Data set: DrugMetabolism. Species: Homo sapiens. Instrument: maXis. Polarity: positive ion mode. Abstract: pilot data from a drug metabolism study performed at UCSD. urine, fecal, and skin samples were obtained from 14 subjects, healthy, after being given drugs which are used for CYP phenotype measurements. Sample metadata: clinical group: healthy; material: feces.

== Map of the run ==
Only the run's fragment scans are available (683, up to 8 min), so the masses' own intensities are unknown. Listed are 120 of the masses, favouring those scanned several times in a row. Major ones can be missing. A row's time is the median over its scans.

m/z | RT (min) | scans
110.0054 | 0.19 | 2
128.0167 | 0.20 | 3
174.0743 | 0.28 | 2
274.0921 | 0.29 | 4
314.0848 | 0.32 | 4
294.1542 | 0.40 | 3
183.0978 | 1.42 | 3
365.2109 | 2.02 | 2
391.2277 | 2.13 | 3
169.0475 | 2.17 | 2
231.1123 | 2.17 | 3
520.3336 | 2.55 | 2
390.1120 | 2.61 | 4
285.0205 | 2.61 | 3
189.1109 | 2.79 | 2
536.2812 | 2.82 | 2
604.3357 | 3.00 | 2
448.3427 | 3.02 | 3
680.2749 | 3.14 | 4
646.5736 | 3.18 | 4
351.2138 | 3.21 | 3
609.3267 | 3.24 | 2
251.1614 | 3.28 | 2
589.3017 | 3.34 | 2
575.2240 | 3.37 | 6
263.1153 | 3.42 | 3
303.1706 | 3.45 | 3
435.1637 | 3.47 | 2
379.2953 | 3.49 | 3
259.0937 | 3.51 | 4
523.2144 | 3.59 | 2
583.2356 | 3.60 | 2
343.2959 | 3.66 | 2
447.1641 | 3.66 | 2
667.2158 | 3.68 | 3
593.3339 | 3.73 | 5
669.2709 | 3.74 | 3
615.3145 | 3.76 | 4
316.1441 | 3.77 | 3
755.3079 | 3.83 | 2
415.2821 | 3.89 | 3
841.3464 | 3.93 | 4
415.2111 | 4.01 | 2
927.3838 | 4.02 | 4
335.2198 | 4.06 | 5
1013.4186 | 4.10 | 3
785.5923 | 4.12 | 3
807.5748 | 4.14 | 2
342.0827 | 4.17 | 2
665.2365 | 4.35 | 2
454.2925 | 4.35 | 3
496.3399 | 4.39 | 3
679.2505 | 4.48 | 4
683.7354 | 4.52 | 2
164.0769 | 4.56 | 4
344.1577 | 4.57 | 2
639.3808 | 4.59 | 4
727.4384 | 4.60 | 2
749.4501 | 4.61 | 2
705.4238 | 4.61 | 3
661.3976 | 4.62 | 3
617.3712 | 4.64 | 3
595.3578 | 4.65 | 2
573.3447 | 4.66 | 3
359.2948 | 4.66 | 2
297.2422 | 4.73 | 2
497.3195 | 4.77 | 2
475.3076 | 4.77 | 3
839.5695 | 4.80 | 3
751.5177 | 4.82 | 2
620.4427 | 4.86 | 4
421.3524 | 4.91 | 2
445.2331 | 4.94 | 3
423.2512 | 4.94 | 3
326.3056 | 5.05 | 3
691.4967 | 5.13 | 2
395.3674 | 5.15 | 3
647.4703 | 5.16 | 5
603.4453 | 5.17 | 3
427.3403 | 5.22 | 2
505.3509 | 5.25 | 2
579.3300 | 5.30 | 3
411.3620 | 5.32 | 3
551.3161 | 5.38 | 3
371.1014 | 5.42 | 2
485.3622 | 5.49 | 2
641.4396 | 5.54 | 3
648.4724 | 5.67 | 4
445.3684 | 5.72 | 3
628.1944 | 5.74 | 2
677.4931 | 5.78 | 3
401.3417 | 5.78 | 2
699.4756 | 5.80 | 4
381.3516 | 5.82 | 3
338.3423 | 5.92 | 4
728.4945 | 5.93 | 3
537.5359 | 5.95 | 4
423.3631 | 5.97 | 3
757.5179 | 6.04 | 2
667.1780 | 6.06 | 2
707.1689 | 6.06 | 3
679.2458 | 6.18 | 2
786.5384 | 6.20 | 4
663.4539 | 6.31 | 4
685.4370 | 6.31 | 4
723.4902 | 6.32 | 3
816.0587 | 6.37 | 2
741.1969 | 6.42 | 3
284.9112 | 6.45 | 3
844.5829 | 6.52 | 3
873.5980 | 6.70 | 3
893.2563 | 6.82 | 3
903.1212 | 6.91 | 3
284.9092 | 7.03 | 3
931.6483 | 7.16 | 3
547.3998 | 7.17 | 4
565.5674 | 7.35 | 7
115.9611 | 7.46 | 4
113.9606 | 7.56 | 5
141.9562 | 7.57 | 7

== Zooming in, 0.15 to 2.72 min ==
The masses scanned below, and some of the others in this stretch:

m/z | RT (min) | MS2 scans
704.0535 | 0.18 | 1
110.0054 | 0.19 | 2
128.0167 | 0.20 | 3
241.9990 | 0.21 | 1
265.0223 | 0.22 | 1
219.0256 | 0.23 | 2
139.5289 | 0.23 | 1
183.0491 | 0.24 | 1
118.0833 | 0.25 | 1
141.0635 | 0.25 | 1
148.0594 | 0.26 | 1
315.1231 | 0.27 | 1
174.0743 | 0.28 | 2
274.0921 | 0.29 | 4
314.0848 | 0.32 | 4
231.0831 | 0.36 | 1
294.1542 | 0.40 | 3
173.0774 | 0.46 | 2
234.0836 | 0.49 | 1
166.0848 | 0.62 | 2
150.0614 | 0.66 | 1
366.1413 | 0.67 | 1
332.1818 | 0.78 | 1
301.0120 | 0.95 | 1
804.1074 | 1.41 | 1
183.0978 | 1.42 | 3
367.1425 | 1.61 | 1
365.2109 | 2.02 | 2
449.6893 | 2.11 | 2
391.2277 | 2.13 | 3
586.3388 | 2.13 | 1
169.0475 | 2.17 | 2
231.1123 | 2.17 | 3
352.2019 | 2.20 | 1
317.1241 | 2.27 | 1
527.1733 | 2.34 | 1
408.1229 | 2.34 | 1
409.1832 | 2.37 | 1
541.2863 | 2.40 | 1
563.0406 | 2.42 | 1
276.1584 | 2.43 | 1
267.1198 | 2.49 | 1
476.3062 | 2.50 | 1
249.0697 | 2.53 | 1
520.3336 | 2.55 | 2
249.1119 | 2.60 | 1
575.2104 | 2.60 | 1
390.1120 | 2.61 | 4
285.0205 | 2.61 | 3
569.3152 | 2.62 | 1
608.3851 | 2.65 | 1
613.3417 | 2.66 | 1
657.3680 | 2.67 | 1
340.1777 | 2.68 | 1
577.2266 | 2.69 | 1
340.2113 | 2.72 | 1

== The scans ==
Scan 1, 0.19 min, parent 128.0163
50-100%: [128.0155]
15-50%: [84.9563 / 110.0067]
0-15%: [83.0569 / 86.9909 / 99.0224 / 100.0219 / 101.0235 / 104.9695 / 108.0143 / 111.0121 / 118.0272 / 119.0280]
C5H6NOS+; most likely C5H5NOS as [M+H]+. No structure assigned. Confidence 0.71.
Peak formulas, by exact mass:
  128.0155 C5H6NOS+ precursor
  110.0067 C5H4NS+
  100.0219 C4H6NS+
  86.9909 C3H3OS+
Structure candidates for C5H5NOS [M+H]+, most likely first:
  Pyrithione, On1ccccc1=S, p=34%
  pyridine-2-thiol N-oxide, [O-][n+]1ccccc1S, p=4%
  not listed, p=62%

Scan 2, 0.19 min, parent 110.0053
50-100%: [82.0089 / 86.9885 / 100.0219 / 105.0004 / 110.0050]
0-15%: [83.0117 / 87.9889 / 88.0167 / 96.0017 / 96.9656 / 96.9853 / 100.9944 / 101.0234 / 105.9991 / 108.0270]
Comes out with scan 1, and the two masses fit one molecule, C5H5NOS, as [M+H]+ there and [M+H-H2O]+ here. That would make the ion C5H4NS+.

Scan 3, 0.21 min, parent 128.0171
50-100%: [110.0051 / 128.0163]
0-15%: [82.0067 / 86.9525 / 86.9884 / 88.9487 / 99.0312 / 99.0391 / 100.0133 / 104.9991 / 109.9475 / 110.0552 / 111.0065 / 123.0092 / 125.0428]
[M+H]+ of C5H5NOS; best candidate, uncertain: Pyrithione, On1ccccc1=S. This scan alone may not settle the call. Confidence 0.62.
Peak formulas, by exact mass:
  128.0163 C5H6NOS+ precursor
  110.0051 C5H4NS+
  86.9884 C3H3OS+
Structure candidates for C5H5NOS [M+H]+, most likely first:
  Pyrithione, On1ccccc1=S, p=62%
  not listed, p=38%

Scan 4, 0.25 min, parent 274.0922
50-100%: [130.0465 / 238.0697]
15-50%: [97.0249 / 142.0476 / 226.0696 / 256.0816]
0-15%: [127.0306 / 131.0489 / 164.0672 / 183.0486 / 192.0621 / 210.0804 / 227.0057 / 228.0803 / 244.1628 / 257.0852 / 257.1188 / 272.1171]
Best ion formula, uncertain: C11H16NO7+. Confidence 0.72.
Peak formulas, by exact mass:
  256.0816 C11H14NO6+
  238.0697 C11H12NO5+
  226.0696 C10H12NO5+
  183.0486 C5H11O7+
  142.0476 C6H8NO3+

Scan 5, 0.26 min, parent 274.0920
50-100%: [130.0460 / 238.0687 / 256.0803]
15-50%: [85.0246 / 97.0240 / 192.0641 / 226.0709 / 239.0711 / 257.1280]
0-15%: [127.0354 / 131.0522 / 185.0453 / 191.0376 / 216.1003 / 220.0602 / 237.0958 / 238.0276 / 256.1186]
Precursor loses H2O to 256.0803, 2 H2O to 238.0687.

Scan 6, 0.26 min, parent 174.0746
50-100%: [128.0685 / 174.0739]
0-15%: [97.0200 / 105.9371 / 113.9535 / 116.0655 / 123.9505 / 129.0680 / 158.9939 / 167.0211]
C7H12NO4+; most likely C7H11NO4 as [M+H]+. No structure assigned. This scan alone may not settle the call. Confidence 0.81.
Peak formulas, by exact mass:
  174.0739 C7H12NO4+ precursor
  128.0685 C6H10NO2+

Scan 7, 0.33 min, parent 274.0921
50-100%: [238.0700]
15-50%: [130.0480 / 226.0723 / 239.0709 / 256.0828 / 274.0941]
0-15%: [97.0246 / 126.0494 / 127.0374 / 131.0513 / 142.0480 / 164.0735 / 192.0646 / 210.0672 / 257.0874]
Best ion formula, uncertain: C11H16NO7+. Confidence 0.72.
Peak formulas, by exact mass:
  274.0941 C11H16NO7+ precursor
  256.0828 C11H14NO6+
  238.0700 C11H12NO5+
  226.0723 C10H12NO5+
  192.0646 C10H10NO3+
  142.0480 C6H8NO3+
  130.0480 C5H8NO3+
  127.0374 C6H7O3+

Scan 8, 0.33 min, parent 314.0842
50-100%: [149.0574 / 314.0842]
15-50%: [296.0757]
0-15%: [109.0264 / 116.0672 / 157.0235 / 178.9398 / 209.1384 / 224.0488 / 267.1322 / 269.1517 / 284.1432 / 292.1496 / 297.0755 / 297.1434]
Ranked ion formulas (unconfirmed): C17H16NO3S+, score 0.50. If C17H16NO3S+: fragments: 296.0757 C17H14NO2S+, 149.0574 C9H9O2+.

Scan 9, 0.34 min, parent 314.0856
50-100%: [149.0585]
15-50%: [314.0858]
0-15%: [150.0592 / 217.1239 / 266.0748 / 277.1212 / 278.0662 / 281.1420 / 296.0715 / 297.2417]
Ranked ion formulas (unconfirmed): C17H16NO3S+, score 0.18.

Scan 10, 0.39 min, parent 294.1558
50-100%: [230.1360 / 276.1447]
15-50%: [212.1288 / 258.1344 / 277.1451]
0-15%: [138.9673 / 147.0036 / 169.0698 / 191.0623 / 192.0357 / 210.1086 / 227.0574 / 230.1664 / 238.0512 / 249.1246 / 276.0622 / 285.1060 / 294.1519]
C12H24NO7+; most likely C12H23NO7 as [M+H]+. No structure assigned. Confidence 0.70.
Peak formulas, by exact mass:
  294.1519 C12H24NO7+ precursor
  276.1447 C12H22NO6+
  258.1344 C12H20NO5+
  230.1360 C11H20NO4+
  212.1288 C11H18NO3+
  169.0698 C5H13O6+

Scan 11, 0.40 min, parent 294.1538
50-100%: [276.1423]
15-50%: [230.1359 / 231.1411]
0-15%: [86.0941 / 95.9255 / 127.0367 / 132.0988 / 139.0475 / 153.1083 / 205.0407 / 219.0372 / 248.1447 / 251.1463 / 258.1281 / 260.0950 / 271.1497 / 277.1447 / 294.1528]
C12H24NO7+; most likely C12H23NO7 as [M+H]+. No structure assigned. Confidence 0.80.
Peak formulas, by exact mass:
  294.1528 C12H24NO7+ precursor
  276.1423 C12H22NO6+
  251.1463 C11H23O6+
  230.1359 C11H20NO4+
  127.0367 C6H7O3+

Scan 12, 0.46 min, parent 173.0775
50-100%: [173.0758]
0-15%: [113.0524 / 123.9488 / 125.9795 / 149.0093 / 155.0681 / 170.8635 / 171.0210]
Best ion formula, uncertain: C6H14NaO4+. Another ion of the same compound would help confirm this.

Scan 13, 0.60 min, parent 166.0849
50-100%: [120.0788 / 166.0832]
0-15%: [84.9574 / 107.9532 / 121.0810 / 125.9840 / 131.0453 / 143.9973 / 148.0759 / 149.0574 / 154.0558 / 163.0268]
Precursor loses CH2O2 to 120.0788. Ranked ion formulas (unconfirmed): C9H12NO2+, score 0.84. The first would be C9H11NO2 as [M+H]+. If C9H12NO2+: fragment formulas: 149.0574 C9H9O2+, 148.0759 C9H10NO+, 120.0788 C8H10N+.

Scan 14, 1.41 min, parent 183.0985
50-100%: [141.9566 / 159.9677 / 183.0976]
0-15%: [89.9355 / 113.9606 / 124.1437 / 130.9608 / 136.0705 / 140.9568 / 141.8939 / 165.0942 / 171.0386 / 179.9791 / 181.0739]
Reads as inorganic or metal-containing ion. Confidence 0.80.

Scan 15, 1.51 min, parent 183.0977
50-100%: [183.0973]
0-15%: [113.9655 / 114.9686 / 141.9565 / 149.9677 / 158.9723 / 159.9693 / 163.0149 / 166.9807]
Reads as inorganic or metal-containing ion. Confidence 0.80.

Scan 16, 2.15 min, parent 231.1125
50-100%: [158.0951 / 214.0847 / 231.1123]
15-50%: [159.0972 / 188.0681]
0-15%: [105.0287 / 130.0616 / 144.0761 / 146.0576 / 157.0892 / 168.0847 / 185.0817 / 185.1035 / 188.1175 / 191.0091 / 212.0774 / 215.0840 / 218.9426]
Likely Tetrahydroharman-3-carboxylic acid, CC1NC(C(=O)O)Cc2c1[nH]c1ccccc21 (C13H14N2O2, [M+H]+). This scan alone may not settle the call. Confidence 0.80.
Peak formulas, by exact mass:
  231.1123 C13H15N2O2+ precursor
  214.0847 C13H12NO2+
  188.0681 C11H10NO2+
  158.0951 C11H12N+
Structure candidates for C13H14N2O2 [M+H]+, most likely first:
  Tetrahydroharman-3-carboxylic acid, CC1NC(C(=O)O)Cc2c1[nH]c1ccccc21, p=80%
  not listed, p=20%

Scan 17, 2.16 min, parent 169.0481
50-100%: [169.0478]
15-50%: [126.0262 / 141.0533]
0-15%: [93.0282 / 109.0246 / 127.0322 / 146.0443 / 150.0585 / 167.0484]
C8H9O4+; most likely C8H8O4 as [M+H]+. No structure assigned.

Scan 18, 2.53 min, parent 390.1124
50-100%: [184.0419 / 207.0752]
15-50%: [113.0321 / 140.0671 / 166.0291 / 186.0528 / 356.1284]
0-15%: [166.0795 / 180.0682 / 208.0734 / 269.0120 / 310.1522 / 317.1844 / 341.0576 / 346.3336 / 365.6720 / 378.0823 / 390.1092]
[M+H]+ of C18H19N3O5S; a weak lead is cefprozil, CC=CC1=C(C(=O)O)N2C(=O)C(NC(=O)C(N)c3ccc(O)cc3)C2SC1 or something close to it. Confidence 0.58. Likely class: Lactams.
Peak formulas, by exact mass:
  390.1092 C18H20N3O5S+ precursor
  341.0576 C17H13N2O4S+
  310.1522 C18H20N3O2+
  207.0752 C10H11N2O3+
  184.0419 C8H10NO2S+
  180.0682 C6H14NO3S+

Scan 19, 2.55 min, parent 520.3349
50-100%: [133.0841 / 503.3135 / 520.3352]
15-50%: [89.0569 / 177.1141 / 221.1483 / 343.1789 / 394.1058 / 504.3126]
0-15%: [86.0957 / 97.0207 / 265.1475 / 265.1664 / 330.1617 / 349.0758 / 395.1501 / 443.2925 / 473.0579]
Best ion formula, uncertain: C22H50NO12+. This scan alone may not settle the call.

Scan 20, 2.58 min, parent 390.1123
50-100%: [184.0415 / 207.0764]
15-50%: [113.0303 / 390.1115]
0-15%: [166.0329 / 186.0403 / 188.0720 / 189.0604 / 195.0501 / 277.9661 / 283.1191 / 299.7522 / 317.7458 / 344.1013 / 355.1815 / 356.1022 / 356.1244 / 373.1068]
[M+H]+ of C18H19N3O5S; probably cefprozil, CC=CC1=C(C(=O)O)N2C(=O)C(NC(=O)C(N)c3ccc(O)cc3)C2SC1 or a near isomer. Confidence 0.73. Likely class: Lactams.
Peak formulas, by exact mass:
  390.1115 C18H20N3O5S+ precursor
  356.1244 C18H18N3O5+
  344.1013 C17H18N3O3S+
  207.0764 C10H11N2O3+
  188.0720 C8H14NO2S+
  184.0415 C8H10NO2S+
  166.0329 C8H8NOS+

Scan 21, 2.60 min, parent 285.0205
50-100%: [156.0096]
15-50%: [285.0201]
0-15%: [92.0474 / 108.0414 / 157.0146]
Likely Sulfachloropyridazine, Nc1ccc(S(=O)(=O)Nc2ccc(Cl)nn2)cc1 (C10H9ClN4O2S, [M+H]+). Confidence 0.88.
Peak formulas, by exact mass:
  285.0201 C10H10ClN4O2S+ precursor
  156.0096 C6H6NO2S+
  92.0474 C6H6N+
Structure candidates for C10H9ClN4O2S [M+H]+, most likely first:
  Sulfachloropyridazine, Nc1ccc(S(=O)(=O)Nc2ccc(Cl)nn2)cc1, p=88%
  Sulfaclozine, Nc1ccc(S(=O)(=O)Nc2cncc(Cl)n2)cc1, p=4%
  not listed, p=8%

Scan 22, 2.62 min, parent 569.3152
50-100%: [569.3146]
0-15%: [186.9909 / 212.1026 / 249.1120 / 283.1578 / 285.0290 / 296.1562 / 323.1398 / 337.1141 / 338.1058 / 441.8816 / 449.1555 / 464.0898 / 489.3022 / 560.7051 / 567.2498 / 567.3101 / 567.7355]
Best ion formula, uncertain: C24H50NaO13+. Another ion of the same compound would help confirm this.

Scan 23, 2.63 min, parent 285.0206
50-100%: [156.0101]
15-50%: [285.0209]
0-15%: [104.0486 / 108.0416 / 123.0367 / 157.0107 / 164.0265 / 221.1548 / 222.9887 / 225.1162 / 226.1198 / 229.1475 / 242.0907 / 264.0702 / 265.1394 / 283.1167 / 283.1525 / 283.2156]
[M+H]+ of C10H9ClN4O2S; best candidate, uncertain: Sulfachloropyridazine, Nc1ccc(S(=O)(=O)Nc2ccc(Cl)nn2)cc1. Confidence 0.58.
Peak formulas, by exact mass:
  285.0209 C10H10ClN4O2S+ precursor
  156.0101 C6H6NO2S+
Structure candidates for C10H9ClN4O2S [M+H]+, most likely first:
  Sulfachloropyridazine, Nc1ccc(S(=O)(=O)Nc2ccc(Cl)nn2)cc1, p=58%
  Sulfaclozine, Nc1ccc(S(=O)(=O)Nc2cncc(Cl)n2)cc1, p=35%
  sulfachlorpyrazine, Nc1ccc(S(=O)(=O)Nc2cnc(Cl)cn2)cc1, p=3%
  not listed, p=4%

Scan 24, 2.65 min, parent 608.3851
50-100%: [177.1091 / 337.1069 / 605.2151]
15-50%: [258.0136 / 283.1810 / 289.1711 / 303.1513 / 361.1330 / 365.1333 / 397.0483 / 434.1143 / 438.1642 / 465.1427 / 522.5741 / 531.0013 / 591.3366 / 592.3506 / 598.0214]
Composition C26H58NO14+; not identified further. This scan alone may not settle the call. Some main peaks are unassigned, so the spectrum may be mixed.

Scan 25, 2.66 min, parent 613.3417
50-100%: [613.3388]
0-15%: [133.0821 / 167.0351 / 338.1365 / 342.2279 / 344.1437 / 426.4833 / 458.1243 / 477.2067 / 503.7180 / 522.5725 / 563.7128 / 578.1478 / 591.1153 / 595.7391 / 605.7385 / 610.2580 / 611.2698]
Best ion formula, uncertain: C26H54NaO14+. Another ion of the same compound would help confirm this.

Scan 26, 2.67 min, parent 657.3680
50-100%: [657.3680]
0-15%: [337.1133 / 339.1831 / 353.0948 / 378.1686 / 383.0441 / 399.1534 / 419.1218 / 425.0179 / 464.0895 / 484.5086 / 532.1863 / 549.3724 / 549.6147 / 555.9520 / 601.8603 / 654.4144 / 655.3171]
Best ion formula, uncertain: C28H58NaO15+. Another ion of the same compound would help confirm this.

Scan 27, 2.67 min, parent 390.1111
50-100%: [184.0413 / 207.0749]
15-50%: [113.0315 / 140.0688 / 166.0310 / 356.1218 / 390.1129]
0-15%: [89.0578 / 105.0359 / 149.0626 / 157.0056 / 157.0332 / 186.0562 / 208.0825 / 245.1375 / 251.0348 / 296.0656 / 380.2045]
[M+H]+ of C18H19N3O5S; probably cefprozil, CC=CC1=C(C(=O)O)N2C(=O)C(NC(=O)C(N)c3ccc(O)cc3)C2SC1 or a near isomer. Confidence 0.74.
Peak formulas, by exact mass:
  390.1129 C18H20N3O5S+ precursor
  356.1218 C18H18N3O5+
  207.0749 C10H11N2O3+
  186.0562 C8H12NO2S+
  184.0413 C8H10NO2S+
  166.0310 C8H8NOS+
  157.0056 C5H5N2O2S+
  149.0626 C6H13O2S+
  140.0688 C7H10NO2+
  105.0359 C4H9OS+

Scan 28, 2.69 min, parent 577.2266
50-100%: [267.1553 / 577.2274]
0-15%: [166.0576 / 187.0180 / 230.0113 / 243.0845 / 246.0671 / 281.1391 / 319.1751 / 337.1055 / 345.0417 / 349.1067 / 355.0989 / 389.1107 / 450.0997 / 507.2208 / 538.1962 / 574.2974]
C27H38NaO12+; most likely C27H38O12 as [M+Na]+. No structure assigned. Another ion of the same compound would help confirm this. Confidence 0.72.
Peak formulas, by exact mass:
  577.2274 C27H38NaO12+ precursor
  349.1067 C12H22NaO10+
  319.1751 C15H27O7+
  281.1391 C15H21O5+

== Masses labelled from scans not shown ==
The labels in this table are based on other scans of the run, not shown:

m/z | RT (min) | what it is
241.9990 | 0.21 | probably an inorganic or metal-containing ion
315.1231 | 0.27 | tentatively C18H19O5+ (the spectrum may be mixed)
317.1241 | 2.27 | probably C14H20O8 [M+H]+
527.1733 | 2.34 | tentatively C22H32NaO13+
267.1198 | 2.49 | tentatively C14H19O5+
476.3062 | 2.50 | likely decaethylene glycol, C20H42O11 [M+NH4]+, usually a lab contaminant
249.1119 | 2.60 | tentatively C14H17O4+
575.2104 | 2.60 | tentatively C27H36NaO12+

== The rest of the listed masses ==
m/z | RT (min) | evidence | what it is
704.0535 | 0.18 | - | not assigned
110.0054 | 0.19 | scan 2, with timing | probably [M+H-H2O]+ of the molecule that gives 128.0167 (tentatively Pyrithione)
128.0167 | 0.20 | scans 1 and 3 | tentatively Pyrithione, C5H5NOS [M+H]+
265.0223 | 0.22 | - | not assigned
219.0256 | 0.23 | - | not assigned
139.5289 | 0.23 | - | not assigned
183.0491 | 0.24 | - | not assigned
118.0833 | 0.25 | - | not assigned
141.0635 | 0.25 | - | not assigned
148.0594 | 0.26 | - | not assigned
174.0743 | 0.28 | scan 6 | probably C7H11NO4 [M+H]+
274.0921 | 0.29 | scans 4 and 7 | tentatively C11H16NO7+
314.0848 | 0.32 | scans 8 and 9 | not assigned
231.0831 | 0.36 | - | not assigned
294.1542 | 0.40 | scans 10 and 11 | probably C12H23NO7 [M+H]+
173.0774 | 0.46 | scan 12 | tentatively C6H14NaO4+
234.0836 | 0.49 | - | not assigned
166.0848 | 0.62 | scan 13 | not assigned
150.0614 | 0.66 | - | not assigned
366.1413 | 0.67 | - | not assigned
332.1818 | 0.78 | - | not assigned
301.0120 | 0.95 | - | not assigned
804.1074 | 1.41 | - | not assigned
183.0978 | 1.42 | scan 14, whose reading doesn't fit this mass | not assigned
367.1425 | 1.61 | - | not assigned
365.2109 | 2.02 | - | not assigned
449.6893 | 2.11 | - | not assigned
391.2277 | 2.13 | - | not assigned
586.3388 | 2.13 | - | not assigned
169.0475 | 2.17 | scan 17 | probably C8H8O4 [M+H]+
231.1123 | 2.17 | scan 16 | likely Tetrahydroharman-3-carboxylic acid, C13H14N2O2 [M+H]+
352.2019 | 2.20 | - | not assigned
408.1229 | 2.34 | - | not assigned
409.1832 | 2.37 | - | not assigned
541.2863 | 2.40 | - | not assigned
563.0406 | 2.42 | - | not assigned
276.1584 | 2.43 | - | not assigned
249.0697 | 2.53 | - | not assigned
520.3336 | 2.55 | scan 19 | tentatively C22H50NO12+
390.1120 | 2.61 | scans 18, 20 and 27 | likely cefprozil or an isomer, C18H19N3O5S [M+H]+
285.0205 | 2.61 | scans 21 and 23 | likely Sulfachloropyridazine, C10H9ClN4O2S [M+H]+, often an added standard
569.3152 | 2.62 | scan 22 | tentatively C24H50NaO13+
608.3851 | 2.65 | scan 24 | probably C26H58NO14+ (the spectrum may be mixed)
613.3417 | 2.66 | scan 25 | tentatively C26H54NaO14+
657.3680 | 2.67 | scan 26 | tentatively C28H58NaO15+
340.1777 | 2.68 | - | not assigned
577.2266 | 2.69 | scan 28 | probably C27H38O12 [M+Na]+
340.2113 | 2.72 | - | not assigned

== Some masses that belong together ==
- At 0.20 min, 2 masses probably come from one molecule, tentatively Pyrithione (C5H5NOS): 128.0167 [M+H]+ and 110.0054 [M+H-H2O]+.